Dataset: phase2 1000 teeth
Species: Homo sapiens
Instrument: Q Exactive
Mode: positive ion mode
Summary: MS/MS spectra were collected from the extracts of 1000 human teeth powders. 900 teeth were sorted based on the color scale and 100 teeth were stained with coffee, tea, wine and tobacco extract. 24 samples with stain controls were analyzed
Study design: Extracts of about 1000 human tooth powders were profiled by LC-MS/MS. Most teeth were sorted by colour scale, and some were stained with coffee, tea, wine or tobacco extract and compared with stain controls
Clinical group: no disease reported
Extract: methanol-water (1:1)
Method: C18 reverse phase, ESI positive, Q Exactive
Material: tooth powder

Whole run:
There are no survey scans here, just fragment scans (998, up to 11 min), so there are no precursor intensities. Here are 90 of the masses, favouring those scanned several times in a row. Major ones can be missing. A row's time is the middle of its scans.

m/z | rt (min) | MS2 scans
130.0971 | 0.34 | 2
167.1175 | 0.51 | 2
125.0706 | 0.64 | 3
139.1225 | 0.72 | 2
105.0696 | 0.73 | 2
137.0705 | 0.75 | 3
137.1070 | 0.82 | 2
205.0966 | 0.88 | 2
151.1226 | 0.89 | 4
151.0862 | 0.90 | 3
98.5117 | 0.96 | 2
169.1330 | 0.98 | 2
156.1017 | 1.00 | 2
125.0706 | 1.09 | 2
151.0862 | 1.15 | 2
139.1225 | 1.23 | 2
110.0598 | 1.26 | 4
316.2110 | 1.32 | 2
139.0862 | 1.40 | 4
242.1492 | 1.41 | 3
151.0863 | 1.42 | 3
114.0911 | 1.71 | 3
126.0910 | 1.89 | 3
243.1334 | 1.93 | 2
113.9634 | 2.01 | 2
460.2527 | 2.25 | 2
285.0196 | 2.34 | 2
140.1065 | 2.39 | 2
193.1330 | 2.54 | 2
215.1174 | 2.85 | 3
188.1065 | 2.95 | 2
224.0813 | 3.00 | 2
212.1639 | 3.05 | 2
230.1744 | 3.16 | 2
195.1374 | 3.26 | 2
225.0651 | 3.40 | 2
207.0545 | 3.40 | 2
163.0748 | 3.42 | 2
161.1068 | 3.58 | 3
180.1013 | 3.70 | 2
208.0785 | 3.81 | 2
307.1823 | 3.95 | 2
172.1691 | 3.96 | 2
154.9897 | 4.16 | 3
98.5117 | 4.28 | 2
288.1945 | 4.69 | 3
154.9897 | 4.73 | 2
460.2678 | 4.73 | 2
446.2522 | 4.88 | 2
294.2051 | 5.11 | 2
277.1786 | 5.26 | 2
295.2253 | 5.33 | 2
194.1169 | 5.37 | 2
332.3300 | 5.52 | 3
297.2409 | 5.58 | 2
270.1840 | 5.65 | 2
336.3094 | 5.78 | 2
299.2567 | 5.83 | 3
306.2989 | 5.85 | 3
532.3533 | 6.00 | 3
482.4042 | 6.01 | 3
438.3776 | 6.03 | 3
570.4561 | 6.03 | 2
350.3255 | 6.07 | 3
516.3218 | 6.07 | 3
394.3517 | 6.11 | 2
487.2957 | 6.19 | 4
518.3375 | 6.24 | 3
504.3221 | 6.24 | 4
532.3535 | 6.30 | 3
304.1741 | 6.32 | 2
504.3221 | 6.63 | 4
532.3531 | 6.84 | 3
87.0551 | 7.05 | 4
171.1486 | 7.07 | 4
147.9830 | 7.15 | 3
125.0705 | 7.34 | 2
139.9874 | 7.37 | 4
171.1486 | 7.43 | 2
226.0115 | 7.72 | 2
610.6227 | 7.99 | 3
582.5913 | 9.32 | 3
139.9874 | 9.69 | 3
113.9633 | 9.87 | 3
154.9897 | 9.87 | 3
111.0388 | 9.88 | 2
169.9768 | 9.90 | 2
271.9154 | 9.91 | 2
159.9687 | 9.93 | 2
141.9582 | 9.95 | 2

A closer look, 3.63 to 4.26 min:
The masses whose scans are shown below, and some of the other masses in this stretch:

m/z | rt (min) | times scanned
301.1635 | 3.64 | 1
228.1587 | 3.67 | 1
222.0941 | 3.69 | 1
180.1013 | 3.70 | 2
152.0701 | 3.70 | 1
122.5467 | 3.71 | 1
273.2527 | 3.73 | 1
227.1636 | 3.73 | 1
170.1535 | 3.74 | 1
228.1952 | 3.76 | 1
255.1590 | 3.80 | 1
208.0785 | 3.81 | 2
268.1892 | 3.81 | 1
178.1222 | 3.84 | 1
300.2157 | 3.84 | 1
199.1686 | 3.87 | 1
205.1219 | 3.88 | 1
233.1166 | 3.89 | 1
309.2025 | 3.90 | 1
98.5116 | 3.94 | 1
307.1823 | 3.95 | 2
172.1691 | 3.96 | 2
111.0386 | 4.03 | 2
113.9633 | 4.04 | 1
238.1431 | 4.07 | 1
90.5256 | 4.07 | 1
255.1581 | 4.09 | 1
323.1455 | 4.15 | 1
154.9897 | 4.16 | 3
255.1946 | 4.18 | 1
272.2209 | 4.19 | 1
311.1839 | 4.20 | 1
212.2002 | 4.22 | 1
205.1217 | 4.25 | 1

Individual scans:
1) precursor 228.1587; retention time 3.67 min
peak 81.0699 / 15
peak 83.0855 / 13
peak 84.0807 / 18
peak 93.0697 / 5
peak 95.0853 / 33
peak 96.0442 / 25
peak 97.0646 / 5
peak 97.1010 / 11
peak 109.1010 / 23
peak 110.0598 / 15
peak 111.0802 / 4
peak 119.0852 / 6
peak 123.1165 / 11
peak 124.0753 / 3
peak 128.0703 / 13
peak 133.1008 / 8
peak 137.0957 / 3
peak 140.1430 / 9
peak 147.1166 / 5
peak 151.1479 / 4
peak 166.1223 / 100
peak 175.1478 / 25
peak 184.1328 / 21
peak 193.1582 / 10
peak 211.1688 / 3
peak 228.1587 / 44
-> Ion C12H22NO3+, likely [M+H]+ of C12H21NO3; structure open. (p = 0.81)

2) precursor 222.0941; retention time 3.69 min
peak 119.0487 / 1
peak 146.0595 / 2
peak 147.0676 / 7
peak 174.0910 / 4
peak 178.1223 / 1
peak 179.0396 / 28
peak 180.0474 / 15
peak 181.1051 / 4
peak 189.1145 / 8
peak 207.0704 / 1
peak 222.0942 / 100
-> Ion C12H16NOS+, likely [M+H]+ of C12H15NOS; structure open. (p = 0.97)

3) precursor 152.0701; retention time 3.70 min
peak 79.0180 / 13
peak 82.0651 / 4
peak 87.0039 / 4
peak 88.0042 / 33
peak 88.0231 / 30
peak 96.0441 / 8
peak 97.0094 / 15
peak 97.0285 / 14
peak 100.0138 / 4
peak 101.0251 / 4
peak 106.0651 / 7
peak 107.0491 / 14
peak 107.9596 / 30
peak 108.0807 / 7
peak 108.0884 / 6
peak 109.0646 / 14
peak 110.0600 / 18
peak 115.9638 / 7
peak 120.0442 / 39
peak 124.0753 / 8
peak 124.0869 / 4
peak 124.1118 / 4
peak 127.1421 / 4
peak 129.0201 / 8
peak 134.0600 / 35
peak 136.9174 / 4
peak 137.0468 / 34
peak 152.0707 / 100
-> Assigned ions: 134.0600 C8H8NO+, 120.0442 C7H6NO+, 110.0600 C6H8NO+, 109.0646 C7H9O+, 107.0491 C7H7O+, 97.0285 C5H5O2+. Composition C8H10NO2+; not identified further. May be an in-source fragment. (p = 1.00)

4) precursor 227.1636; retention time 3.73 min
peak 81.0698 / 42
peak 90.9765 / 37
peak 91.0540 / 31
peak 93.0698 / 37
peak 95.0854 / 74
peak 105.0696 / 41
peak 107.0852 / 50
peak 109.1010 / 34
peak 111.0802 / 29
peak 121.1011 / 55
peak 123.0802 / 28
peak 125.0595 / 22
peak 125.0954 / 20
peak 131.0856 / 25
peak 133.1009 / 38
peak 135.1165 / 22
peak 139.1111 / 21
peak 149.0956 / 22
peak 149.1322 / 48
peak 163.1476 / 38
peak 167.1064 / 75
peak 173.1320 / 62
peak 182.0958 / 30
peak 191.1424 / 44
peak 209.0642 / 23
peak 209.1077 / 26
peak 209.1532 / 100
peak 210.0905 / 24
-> Precursor ion composition C13H23O3+; no structure assigned.

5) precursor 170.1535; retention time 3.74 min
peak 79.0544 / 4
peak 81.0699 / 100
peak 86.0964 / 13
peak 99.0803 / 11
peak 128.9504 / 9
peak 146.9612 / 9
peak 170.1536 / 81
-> Composition C10H20NO+; not identified further. (p = 0.99)

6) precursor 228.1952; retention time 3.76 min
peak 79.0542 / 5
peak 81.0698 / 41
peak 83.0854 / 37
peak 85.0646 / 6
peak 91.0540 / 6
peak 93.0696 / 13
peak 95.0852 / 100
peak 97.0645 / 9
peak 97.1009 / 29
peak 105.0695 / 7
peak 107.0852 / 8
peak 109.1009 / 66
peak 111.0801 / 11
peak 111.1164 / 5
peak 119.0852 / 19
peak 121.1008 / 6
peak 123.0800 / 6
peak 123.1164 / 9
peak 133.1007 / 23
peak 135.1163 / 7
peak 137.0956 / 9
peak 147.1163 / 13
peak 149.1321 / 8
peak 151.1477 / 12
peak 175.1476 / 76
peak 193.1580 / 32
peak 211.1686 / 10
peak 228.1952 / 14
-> Composition C13H26NO2+; not identified further. (p = 1.00)

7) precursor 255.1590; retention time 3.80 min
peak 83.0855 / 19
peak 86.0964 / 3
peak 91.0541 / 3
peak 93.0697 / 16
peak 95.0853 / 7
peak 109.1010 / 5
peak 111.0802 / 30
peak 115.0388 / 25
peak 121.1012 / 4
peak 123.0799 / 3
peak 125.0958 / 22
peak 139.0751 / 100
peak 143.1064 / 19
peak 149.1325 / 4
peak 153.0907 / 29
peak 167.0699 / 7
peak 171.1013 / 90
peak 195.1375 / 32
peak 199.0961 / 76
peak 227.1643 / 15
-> Composition C14H23O4+; not identified further. (p = 0.93)

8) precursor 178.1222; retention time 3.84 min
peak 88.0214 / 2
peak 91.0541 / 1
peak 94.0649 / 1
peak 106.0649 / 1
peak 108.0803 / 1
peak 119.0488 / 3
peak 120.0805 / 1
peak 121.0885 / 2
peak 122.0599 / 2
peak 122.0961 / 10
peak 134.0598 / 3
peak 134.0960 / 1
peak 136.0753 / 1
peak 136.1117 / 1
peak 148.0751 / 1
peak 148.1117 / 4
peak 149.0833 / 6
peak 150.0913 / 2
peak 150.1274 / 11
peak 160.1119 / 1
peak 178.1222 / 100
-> Fragments: 150.1274 C10H16N+, 148.1117 C10H14N+, 122.0961 C8H12N+. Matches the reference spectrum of 4-(Diethylamino)benzaldehyde. Formula C11H15NO, ion [M+H]+, structure CCN(CC)c1ccc(C=O)cc1. Compound class: Benzenoids / Benzene and substituted derivatives.

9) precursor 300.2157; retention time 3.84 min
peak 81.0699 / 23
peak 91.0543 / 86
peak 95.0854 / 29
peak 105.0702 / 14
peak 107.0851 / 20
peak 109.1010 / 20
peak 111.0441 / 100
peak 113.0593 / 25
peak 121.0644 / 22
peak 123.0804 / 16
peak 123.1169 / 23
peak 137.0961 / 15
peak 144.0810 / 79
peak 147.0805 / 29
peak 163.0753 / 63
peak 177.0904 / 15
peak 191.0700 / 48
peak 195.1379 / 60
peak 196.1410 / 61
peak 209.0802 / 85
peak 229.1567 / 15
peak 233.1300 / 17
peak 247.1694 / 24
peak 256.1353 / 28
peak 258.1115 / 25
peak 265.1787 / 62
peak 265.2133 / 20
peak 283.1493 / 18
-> Mass differences fit H2O + NH3 to 265.1787. Ion formula probably C16H30NO4+. (p = 0.59)

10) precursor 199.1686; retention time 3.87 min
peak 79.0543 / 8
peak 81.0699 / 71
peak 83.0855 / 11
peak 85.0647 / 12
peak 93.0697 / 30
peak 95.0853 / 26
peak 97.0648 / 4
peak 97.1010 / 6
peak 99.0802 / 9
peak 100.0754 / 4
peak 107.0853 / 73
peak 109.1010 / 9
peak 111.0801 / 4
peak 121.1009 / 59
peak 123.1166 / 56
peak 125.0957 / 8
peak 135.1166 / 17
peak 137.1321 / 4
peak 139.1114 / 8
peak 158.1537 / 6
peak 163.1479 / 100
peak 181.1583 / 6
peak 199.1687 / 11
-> Ion C12H23O2+, likely [M+H]+ of C12H22O2; structure open. (p = 0.83)

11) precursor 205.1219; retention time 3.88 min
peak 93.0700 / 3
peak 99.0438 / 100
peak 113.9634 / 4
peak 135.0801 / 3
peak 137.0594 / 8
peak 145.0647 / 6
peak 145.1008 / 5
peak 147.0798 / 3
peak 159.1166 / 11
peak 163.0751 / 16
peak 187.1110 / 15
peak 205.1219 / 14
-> Composition C13H17O2+; not identified further. (p = 1.00)

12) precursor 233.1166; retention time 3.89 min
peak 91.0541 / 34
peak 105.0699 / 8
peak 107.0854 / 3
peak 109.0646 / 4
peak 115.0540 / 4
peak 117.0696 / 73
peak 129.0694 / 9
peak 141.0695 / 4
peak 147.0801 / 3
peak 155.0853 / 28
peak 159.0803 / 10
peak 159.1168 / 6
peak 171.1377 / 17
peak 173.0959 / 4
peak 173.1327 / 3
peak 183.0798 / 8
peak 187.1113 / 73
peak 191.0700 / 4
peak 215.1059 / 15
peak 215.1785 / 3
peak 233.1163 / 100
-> [M+H]+, C14H16O3, COC1=CC(=O)OC(CCc2ccccc2)C1, Dihydrokavain [level 2]. (Phenylpropanoids and polyketides / Kavalactones)

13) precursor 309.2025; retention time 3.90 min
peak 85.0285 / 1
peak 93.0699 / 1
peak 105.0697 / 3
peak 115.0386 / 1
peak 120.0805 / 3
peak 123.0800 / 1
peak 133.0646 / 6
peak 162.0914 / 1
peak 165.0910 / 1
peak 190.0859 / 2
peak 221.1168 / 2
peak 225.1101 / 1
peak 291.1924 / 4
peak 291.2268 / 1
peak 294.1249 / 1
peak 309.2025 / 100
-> Mass differences fit H2O to 291.1924. Low-mass fragments fit 115.0386 C5H7O3+, 105.0697 C8H9+, 93.0699 C7H9+, 85.0285 C4H5O2+.

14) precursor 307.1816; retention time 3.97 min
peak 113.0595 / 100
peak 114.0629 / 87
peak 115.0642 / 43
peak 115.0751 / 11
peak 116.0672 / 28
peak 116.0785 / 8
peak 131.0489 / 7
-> No confident match or formula.

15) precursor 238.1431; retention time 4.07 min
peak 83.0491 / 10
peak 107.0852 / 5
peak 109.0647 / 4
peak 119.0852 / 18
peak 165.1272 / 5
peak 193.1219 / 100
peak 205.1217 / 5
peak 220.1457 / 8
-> Composition C13H20NO3+; not identified further. (p = 0.96)

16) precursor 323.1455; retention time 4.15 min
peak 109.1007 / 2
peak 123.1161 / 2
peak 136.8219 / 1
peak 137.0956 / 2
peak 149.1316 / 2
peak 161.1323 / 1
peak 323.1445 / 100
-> Composition C15H24NaO6+; not identified further. This ion alone may not settle the call. (p = 0.96)

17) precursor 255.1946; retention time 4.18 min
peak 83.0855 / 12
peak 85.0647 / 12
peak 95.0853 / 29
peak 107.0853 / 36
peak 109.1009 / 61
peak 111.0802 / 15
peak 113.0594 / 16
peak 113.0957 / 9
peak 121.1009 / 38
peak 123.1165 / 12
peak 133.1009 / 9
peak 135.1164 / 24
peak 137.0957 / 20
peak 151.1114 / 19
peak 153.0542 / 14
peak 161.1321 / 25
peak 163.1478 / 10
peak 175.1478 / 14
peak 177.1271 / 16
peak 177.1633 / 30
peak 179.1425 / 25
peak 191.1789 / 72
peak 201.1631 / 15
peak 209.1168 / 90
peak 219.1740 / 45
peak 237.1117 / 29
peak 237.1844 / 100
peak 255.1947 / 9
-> Fragments: 237.1844 C15H25O2+, 219.1740 C15H23O+, 191.1789 C14H23+, 121.1009 C9H13+, 109.1009 C8H13+, 107.0853 C8H11+. Composition C15H27O3+; not identified further. (p = 1.00)

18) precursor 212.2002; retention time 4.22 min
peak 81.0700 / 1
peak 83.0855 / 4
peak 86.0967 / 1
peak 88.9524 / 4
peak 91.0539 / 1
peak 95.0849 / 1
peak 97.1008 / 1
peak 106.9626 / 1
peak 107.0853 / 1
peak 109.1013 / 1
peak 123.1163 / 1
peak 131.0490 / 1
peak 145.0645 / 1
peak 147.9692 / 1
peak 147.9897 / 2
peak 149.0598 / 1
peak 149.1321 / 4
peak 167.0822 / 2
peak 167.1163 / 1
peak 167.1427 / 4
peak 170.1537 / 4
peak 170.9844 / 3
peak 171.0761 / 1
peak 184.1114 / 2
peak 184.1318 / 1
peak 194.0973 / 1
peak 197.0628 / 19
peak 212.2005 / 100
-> Mass differences fit C3H6 to 170.1537, C2H7N to 167.1427. Assigned product ions: 167.1427 C11H19O+, 83.0855 C6H11+. Ion formula probably C13H26NO+.

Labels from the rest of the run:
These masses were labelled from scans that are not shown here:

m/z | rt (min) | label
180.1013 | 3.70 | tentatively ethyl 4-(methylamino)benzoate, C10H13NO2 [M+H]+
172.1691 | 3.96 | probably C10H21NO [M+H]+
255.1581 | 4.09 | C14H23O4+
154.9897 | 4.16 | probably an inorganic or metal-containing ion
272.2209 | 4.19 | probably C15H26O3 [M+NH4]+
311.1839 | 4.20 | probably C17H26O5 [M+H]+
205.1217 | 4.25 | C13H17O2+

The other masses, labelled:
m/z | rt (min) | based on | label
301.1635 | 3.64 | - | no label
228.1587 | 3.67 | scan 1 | probably C12H21NO3 [M+H]+
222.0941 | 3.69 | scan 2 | probably C12H15NOS [M+H]+
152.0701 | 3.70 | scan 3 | C8H10NO2+
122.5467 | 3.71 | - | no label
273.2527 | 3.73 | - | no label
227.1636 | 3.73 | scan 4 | C13H23O3+
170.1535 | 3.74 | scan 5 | C10H20NO+
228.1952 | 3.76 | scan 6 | C13H26NO2+
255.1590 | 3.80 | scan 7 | C14H23O4+
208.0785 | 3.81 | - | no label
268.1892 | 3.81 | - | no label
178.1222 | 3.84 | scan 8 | putatively 4-(Diethylamino)benzaldehyde, C11H15NO [M+H]+
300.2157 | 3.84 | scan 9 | tentatively C16H30NO4+
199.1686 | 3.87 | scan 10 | probably C12H22O2 [M+H]+
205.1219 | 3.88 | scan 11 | C13H17O2+
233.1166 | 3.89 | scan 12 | putatively Dihydrokavain, C14H16O3 [M+H]+
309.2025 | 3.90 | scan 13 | no label
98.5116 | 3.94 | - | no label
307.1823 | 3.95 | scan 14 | no label
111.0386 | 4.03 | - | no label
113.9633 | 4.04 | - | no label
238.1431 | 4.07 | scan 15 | C13H20NO3+
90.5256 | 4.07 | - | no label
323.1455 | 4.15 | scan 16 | probably C15H24NaO6+
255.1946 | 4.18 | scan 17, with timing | probably [M+H]+ of the molecule that gives 272.2209 (C15H26O3)
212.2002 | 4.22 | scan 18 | tentatively C13H26NO+

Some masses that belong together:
- At 4.19 min, 2 masses probably come from one molecule, C15H26O3: 272.2209 [M+NH4]+ and 255.1946 [M+H]+.